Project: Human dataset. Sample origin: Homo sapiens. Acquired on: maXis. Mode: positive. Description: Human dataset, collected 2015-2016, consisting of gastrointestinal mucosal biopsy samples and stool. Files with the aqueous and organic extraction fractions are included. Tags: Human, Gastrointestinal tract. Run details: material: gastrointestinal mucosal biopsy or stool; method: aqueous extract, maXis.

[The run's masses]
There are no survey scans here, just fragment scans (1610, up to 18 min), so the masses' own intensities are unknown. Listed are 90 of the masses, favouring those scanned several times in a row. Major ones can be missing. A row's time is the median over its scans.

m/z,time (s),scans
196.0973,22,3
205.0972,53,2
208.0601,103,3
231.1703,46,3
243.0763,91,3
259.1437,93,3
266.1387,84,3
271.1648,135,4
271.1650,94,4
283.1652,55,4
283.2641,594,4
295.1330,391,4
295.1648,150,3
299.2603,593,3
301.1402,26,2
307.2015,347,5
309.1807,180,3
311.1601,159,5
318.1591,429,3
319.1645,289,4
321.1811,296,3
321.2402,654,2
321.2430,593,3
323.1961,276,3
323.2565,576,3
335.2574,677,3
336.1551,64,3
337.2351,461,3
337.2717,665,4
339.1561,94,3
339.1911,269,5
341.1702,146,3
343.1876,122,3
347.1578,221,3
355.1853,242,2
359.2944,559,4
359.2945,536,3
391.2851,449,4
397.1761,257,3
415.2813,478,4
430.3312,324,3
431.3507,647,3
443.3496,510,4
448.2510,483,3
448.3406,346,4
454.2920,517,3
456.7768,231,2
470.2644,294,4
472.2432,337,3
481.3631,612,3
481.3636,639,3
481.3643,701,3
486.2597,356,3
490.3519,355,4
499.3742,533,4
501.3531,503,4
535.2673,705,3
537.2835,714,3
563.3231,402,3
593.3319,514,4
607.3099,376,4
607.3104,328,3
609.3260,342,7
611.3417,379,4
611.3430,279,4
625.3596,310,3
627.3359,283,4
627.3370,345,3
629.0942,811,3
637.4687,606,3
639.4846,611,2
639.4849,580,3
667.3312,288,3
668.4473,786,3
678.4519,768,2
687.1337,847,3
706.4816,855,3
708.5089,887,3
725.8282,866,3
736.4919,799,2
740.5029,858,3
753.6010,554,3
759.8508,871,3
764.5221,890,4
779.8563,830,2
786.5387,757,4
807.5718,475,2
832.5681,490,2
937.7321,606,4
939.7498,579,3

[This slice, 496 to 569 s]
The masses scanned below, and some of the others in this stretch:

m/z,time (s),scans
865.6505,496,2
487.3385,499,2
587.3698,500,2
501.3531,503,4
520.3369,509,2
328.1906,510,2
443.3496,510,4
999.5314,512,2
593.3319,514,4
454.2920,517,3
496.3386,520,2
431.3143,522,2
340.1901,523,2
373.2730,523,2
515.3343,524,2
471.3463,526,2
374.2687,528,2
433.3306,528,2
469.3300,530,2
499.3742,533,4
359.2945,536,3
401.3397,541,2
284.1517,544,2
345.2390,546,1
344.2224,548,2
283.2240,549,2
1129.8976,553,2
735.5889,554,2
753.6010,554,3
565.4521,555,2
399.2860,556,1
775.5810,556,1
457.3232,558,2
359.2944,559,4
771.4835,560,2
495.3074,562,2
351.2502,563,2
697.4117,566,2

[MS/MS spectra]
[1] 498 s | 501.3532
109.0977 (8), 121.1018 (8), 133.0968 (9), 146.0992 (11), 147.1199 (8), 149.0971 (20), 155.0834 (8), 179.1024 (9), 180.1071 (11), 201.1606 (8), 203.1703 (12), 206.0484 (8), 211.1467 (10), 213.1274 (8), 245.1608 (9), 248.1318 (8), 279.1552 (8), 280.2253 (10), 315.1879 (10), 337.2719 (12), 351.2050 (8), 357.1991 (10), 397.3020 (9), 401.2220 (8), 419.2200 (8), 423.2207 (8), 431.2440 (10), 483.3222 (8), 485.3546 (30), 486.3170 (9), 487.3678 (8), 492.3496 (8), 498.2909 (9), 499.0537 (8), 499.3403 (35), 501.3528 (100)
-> Fragments with one fitting formula: 133.0968 C5H13N2O2+, 121.1018 C9H13+.

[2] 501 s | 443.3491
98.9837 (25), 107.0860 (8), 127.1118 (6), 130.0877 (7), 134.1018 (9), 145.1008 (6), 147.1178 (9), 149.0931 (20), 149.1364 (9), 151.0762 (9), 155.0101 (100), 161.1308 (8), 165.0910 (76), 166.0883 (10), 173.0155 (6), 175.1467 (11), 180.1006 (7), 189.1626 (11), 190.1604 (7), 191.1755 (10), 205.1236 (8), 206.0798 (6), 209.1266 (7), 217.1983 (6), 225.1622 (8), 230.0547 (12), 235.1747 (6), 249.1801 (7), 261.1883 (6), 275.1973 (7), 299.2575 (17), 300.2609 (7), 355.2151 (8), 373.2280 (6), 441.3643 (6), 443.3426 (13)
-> Composition C29H47O3+; not identified further. This scan alone may not settle the call. Some main peaks are unassigned, so the spectrum may be mixed.

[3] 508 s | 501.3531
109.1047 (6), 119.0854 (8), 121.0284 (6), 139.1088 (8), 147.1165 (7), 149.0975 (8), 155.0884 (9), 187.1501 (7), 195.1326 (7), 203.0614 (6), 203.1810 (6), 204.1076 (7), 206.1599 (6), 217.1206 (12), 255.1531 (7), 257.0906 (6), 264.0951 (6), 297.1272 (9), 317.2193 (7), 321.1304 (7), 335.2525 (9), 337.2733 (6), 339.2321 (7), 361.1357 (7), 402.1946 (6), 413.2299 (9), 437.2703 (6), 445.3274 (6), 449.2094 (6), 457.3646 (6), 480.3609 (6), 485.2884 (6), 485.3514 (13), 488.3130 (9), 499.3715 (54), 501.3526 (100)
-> Precursor loses CO2 to 457.3646. Fragments with one fitting formula: 147.1165 C11H15+, 119.0854 C9H11+.

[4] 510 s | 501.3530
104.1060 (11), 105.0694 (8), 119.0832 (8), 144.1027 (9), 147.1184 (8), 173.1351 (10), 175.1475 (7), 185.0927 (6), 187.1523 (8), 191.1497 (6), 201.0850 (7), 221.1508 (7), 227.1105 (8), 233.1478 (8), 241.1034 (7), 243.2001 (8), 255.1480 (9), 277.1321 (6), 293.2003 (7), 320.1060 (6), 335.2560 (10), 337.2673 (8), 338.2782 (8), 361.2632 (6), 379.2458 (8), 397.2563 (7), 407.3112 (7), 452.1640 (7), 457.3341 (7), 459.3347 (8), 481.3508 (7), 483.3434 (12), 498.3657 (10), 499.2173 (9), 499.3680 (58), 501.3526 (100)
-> Precursor loses H2O to 483.3434. Fragments with one fitting formula: 144.1027 C7H14NO2+, 105.0694 C8H9+, 104.1060 C5H14NO+.

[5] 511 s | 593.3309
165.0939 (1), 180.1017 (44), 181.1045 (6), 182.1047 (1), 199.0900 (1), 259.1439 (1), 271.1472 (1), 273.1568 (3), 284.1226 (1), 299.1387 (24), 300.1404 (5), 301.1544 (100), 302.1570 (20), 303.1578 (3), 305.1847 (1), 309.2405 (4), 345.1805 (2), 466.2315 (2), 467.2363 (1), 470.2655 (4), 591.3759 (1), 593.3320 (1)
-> Likely formula C33H44N4O6 ([M+H]+, ion C33H45N4O6+).
Annotated peaks: 180.1017: C10H14NO2+; 299.1387: C17H19N2O3+; 301.1544: C17H21N2O3+; 593.3320: C33H45N4O6+ precursor
Candidates for C33H44N4O6 [M+H]+, with the chance of each: Urobilinogen, CCC1=C(C)C(Cc2[nH]c(Cc3[nH]c(CC4NC(=O)C(C)=C4CC)c(C)c3CCC(=O)O)c(CCC(=O)O)c2C)NC1=O: 0.45; none of these: 0.55

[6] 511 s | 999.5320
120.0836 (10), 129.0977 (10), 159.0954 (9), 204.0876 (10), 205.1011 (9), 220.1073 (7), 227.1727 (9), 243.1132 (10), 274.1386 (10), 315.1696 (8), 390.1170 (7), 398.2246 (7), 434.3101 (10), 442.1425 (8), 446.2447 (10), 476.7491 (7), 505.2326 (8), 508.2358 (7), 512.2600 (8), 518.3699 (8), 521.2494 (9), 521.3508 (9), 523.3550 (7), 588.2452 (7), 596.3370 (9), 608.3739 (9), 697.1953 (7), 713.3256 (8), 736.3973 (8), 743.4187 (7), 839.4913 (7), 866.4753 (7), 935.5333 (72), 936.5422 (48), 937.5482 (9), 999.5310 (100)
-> Ion formula probably C51H76N8NaO9S+.
Annotated peaks: 120.0836: C5H14NS+; 159.0954: C7H15N2S+; 220.1073: C11H14N3O2+; 999.5310: C51H76N8NaO9S+ precursor
Candidates for C51H76N8O9S [M+Na]+, with the chance of each: CCC(C)C1N=C(O)C(Cc2ccccc2)N=C(O)C(CC(C)C)N=C(O)C2CCCN2C(=O)C(Cc2ccccc2)N=C(O)C(C(C)C)N=C(O)C(CC(C)C)N=C(O)C(CC[S+](C)[O-])N=C1O: 0.15; none of these: 0.85

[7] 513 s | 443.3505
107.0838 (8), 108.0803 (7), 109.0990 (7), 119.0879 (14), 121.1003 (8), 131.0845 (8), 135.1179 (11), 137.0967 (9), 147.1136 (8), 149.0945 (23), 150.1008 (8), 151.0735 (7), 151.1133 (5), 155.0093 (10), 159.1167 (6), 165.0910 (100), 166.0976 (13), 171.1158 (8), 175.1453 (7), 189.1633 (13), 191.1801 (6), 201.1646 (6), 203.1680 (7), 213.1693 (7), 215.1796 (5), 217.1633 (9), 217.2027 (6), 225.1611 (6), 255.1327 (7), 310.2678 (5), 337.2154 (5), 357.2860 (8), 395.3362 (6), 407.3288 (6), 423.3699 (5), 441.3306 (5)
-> Ion formula probably C29H47O3+. Class: Prenol lipids.
Annotated peaks: 121.1003: C9H13+; 131.0845: C10H11+; 137.0967: C9H13O+; 159.1167: C12H15+; 165.0910: C10H13O2+; 171.1158: C13H15+; 189.1633: C14H21+; 191.1801: C14H23+; 201.1646: C15H21+; 215.1796: C16H23+; 407.3288: C29H43O+ (2 H2O lost)

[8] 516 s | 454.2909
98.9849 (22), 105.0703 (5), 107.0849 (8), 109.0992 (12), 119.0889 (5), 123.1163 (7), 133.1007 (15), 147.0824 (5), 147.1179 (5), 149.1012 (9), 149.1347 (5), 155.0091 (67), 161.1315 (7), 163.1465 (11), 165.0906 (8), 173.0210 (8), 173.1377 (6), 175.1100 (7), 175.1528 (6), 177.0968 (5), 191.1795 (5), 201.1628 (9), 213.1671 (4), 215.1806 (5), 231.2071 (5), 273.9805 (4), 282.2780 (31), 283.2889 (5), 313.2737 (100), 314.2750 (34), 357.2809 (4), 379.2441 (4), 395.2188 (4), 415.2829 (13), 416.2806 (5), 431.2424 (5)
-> Lipid: LPE 16:0 (C21H44NO7P, [M+H]+). The spectrum gives chain length, not branching or attachment site.
Annotated peaks: 98.9849: H4O4P+; 105.0703: C8H9+; 107.0849: C8H11+; 123.1163: C9H15+; 133.1007: C10H13+; 161.1315: C12H17+; 165.0906: C10H13O2+; 173.0210: C3H10O6P+; 191.1795: C14H23+; 201.1628: C15H21+; 215.1806: C16H23+; 282.2780: C18H36NO+; 313.2737: C19H37O3+; 395.2188: C18H36O7P+ (C3H9N lost); 415.2829: C19H44O7P+ (C2HN lost)

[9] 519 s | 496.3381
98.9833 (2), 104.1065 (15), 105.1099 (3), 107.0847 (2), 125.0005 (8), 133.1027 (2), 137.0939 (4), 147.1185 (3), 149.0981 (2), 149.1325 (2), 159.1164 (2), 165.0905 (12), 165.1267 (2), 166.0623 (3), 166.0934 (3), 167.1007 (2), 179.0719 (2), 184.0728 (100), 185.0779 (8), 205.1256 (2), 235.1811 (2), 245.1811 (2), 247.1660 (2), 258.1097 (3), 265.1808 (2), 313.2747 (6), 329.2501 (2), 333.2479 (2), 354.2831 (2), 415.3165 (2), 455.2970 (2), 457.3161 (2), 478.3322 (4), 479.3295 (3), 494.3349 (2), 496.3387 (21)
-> [M+H]+ of LPC 16:0, C24H50NO7P (rule-based lipid annotation).
Annotated peaks: 104.1065: C5H14NO+; 125.0005: C2H6O4P+; 165.0905: C10H13O2+; 184.0728: C5H15NO4P+; 313.2747: C19H37O3+

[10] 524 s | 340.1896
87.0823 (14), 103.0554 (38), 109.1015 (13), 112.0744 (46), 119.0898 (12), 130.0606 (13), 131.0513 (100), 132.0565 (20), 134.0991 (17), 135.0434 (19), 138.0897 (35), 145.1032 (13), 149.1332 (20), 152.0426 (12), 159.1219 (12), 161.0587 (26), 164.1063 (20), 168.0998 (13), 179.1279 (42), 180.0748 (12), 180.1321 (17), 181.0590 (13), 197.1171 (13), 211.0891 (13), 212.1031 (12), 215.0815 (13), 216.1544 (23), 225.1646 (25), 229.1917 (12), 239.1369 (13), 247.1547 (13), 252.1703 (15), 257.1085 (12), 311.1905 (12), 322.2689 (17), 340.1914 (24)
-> Composition C21H26NO3+; not identified further. This scan alone may not settle the call. Some main peaks are unassigned, so the spectrum may be mixed.

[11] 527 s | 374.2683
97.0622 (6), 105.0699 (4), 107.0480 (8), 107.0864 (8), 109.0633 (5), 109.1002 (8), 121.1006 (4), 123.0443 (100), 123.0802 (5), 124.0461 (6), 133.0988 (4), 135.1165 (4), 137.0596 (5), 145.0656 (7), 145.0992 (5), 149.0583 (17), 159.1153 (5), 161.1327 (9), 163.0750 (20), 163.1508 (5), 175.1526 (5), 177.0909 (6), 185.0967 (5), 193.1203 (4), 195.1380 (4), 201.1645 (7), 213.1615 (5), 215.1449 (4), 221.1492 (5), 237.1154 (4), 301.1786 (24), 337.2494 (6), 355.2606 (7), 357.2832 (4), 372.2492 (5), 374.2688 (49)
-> Composition C23H36NO3+; not identified further. Class: Phenols.
Annotated peaks: 107.0864: C8H11+; 109.1002: C8H13+; 123.0443: C7H7O2+; 123.0802: C8H11O+; 135.1165: C10H15+; 137.0596: C8H9O2+; 145.0656: C10H9O+; 161.1327: C12H17+; 163.0750: C10H11O2+; 177.0909: C11H13O2+; 185.0967: C13H13O+; 195.1380: C12H19O2+; 201.1645: C15H21+; 301.1786: C19H25O3+ (C4H11N lost); 374.2688: C23H36NO3+ precursor

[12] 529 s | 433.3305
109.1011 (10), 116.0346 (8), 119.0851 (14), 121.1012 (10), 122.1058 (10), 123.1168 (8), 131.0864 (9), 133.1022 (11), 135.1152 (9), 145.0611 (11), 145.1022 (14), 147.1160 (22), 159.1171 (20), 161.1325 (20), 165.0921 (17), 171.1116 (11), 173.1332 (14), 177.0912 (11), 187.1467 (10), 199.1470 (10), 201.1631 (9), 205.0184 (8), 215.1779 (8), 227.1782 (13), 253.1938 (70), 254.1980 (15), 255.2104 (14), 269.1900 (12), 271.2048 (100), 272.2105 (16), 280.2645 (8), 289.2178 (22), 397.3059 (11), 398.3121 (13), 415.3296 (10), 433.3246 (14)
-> Likely formula C27H44O4 ([M+H]+, ion C27H45O4+).
Annotated peaks: 109.1011: C8H13+; 119.0851: C9H11+; 121.1012: C9H13+; 123.1168: C9H15+; 131.0864: C10H11+; 147.1160: C11H15+; 159.1171: C12H15+; 161.1325: C12H17+; 173.1332: C13H17+; 177.0912: C11H13O2+; 199.1470: C15H19+; 201.1631: C15H21+; 227.1782: C17H23+; 255.2104: C19H27+; 271.2048: C19H27O+; 289.2178: C19H29O2+
Candidates for C27H44O4 [M+H]+, with the chance of each: Gitogenin, CC1CCC2(OC1)OC1CC3C4CCC5CC(O)C(O)CC5(C)C4CCC3(C)C1C2C: 0.10; 5beta-spirostan-1beta,3alpha-diol, CC1CCC2(OC1)OC1CC3C4CCC5CC(O)CC(O)C5(C)C4CCC3(C)C1C2C: 0.09; Rockogenin, CC1CCC2(OC1)OC1CC3C4CCC5CC(O)CCC5(C)C4CC(O)C3(C)C1C2C: 0.08; Chlorogenin, CC1CCC2(OC1)OC1CC3C4CC(O)C5CC(O)CCC5(C)C4CCC3(C)C1C2C: 0.04; none of these: 0.69

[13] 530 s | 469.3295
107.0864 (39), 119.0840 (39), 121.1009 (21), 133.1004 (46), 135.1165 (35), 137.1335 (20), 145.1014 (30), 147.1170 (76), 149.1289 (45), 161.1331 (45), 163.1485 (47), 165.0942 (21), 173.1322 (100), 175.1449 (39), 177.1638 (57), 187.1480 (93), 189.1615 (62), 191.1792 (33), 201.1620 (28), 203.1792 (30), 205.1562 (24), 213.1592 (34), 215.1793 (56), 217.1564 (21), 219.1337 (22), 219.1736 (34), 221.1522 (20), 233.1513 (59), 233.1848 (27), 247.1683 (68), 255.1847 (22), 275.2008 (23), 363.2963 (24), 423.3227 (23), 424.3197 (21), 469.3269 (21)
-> Composition C30H45O4+; not identified further. Class: Prenol lipids.
Annotated peaks: 107.0864: C8H11+; 121.1009: C9H13+; 133.1004: C10H13+; 135.1165: C10H15+; 145.1014: C11H13+; 147.1170: C11H15+; 161.1331: C12H17+; 163.1485: C12H19+; 173.1322: C13H17+; 177.1638: C13H21+; 187.1480: C14H19+; 191.1792: C14H23+; 203.1792: C15H23+; 215.1793: C16H23+; 219.1736: C15H23O+; 221.1522: C14H21O2+; 247.1683: C16H23O2+; 275.2008: C18H27O2+; 469.3269: C30H45O4+ precursor

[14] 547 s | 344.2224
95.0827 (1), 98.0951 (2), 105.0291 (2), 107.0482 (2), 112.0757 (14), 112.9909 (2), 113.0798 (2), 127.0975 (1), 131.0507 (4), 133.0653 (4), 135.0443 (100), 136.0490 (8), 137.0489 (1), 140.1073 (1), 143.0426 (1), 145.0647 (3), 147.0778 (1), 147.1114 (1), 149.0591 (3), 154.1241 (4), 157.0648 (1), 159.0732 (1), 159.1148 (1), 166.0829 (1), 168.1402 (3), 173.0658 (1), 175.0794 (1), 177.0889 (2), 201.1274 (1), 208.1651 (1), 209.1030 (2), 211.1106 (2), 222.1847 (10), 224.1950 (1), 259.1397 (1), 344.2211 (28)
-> Level 3: C21H29NO3 | [M+H]+ | Piperolein B or isomer | O=C(CCCCCCC=Cc1ccc2c(c1)OCO2)N1CCCCC1. Belongs to Benzodioxoles.
Annotated peaks: 107.0482: C7H7O+; 112.0757: C6H10NO+; 133.0653: C9H9O+; 135.0443: C8H7O2+; 140.1073: C8H14NO+; 145.0647: C10H9O+; 149.0591: C9H9O2+; 222.1847: C14H24NO+; 344.2211: C21H30NO3+ precursor

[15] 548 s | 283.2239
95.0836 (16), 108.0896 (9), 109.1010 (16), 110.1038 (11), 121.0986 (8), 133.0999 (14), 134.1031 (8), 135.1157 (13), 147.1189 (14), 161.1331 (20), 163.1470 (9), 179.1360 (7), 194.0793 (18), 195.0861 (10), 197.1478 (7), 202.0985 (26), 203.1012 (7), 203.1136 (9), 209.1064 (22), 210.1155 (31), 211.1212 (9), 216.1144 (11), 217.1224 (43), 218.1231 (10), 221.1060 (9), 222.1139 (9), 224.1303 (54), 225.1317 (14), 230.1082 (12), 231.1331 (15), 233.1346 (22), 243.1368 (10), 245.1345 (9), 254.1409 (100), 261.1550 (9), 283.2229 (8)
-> No annotation.

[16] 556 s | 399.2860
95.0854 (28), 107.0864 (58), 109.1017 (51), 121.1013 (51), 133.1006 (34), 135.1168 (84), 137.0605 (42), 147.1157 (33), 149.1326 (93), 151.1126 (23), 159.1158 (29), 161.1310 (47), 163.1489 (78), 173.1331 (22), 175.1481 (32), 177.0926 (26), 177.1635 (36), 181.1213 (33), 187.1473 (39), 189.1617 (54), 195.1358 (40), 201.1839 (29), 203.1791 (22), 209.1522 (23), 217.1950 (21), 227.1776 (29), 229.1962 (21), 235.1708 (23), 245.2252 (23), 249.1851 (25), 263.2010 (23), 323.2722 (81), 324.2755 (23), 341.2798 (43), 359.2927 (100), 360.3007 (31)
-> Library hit: Lithocholic acid; C24H40O3; [M+Na]+; CC(CCC(=O)O)C1CCC2C3CCC4CC(O)CCC4(C)C3CCC12C. Compound class: Lipids and lipid-like molecules > Steroids and steroid derivatives.
Annotated peaks: 95.0854: C7H11+; 107.0864: C8H11+; 109.1017: C8H13+; 121.1013: C9H13+; 133.1006: C10H13+; 135.1168: C10H15+; 149.1326: C11H17+; 151.1126: C10H15O+; 159.1158: C12H15+; 163.1489: C12H19+; 173.1331: C13H17+; 175.1481: C13H19+; 177.1635: C13H21+; 181.1213: C11H17O2+; 187.1473: C14H19+; 195.1358: C10H20NaO2+; 203.1791: C15H23+; 209.1522: C11H22NaO2+; 217.1950: C16H25+; 229.1962: C17H25+; 249.1851: C16H25O2+; 263.2010: C17H27O2+; 341.2798: C22H38NaO+ (C2H2O2 lost)

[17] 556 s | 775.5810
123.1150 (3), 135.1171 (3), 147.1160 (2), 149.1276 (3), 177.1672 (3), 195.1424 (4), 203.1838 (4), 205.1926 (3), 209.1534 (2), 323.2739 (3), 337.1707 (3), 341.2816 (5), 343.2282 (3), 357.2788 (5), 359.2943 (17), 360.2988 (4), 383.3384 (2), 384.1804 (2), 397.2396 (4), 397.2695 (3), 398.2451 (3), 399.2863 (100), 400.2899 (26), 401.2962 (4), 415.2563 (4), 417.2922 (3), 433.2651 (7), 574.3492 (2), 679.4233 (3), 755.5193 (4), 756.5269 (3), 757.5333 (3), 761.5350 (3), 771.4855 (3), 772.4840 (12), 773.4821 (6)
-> Appears at about the same time as scan 16, and the two masses fit one molecule, C24H40O3, as [M+Na]+ there and [2M+Na]+ here. The ion is then C48H80NaO6+.
Annotated peaks: 357.2788: C24H37O2+; 359.2943: C24H39O2+; 397.2396: C25H33O4+; 399.2863: C24H40NaO3+

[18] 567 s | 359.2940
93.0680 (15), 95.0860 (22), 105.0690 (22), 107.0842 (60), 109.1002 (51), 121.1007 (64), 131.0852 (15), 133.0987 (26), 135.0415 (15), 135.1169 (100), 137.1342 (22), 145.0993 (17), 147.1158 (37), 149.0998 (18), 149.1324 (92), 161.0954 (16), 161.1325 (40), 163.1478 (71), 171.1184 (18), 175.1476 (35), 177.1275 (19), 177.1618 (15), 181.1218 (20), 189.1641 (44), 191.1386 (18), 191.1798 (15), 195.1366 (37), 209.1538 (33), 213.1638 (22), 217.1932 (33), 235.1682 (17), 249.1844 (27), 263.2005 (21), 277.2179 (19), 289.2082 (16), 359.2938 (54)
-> Elutes with scan 16, and the two masses fit one molecule, C24H40O3, as [M+Na]+ there and [M+H-H2O]+ here. That would make the ion C24H39O2+.
Annotated peaks: 95.0860: C7H11+; 105.0690: C8H9+; 109.1002: C8H13+; 121.1007: C9H13+; 131.0852: C10H11+; 135.1169: C10H15+; 147.1158: C11H15+; 149.1324: C11H17+; 161.0954: C11H13O+; 161.1325: C12H17+; 163.1478: C12H19+; 175.1476: C13H19+; 177.1275: C12H17O+; 181.1218: C11H17O2+; 189.1641: C14H21+; 191.1798: C14H23+; 209.1538: C13H21O2+; 213.1638: C16H21+; 235.1682: C15H23O2+; 249.1844: C16H25O2+; 263.2005: C17H27O2+ (C7H12 lost); 359.2938: C24H39O2+ precursor

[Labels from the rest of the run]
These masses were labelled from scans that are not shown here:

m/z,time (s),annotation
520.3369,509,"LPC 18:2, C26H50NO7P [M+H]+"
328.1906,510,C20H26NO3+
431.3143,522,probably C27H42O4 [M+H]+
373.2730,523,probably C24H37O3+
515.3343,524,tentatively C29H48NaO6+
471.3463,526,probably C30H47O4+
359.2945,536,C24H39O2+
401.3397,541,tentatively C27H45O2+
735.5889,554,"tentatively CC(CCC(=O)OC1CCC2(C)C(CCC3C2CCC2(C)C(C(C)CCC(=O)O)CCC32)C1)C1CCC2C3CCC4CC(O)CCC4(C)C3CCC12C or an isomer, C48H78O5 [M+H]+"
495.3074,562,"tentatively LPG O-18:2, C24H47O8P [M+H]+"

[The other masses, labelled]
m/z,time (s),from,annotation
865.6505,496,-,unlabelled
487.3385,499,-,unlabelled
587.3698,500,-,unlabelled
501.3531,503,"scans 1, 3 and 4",unlabelled
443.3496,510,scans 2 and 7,probably C29H47O3+ (the spectrum may be mixed)
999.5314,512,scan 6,tentatively C51H76N8NaO9S+
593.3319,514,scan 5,probably C33H44N4O6 [M+H]+
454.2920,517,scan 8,"LPE 16:0, C21H44NO7P [M+H]+"
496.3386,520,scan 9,"LPC 16:0, C24H50NO7P [M+H]+"
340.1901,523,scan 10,probably C21H26NO3+ (the spectrum may be mixed)
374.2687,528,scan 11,C23H36NO3+
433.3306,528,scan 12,probably C27H44O4 [M+H]+
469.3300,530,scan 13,C30H45O4+
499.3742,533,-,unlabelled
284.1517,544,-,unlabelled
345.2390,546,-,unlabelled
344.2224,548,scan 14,"tentatively Piperolein B or an isomer, C21H29NO3 [M+H]+"
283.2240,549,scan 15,unlabelled
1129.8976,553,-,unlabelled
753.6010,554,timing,probably [2M+H]+ of the molecule that gives 399.2860 (putatively Lithocholic acid)
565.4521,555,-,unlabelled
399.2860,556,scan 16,"putatively Lithocholic acid, C24H40O3 [M+Na]+"
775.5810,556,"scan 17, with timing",probably [2M+Na]+ of the molecule that gives 399.2860 (putatively Lithocholic acid)
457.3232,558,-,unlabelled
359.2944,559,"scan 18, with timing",probably [M+H-H2O]+ of the molecule that gives 399.2860 (putatively Lithocholic acid)
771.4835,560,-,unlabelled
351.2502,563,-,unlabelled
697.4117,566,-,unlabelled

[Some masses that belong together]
- At 556 s, 4 masses probably come from one molecule, putatively Lithocholic acid (C24H40O3): 399.2860 [M+Na]+, 359.2944 [M+H-H2O]+, 753.6010 [2M+H]+ and 775.5810 [2M+Na]+.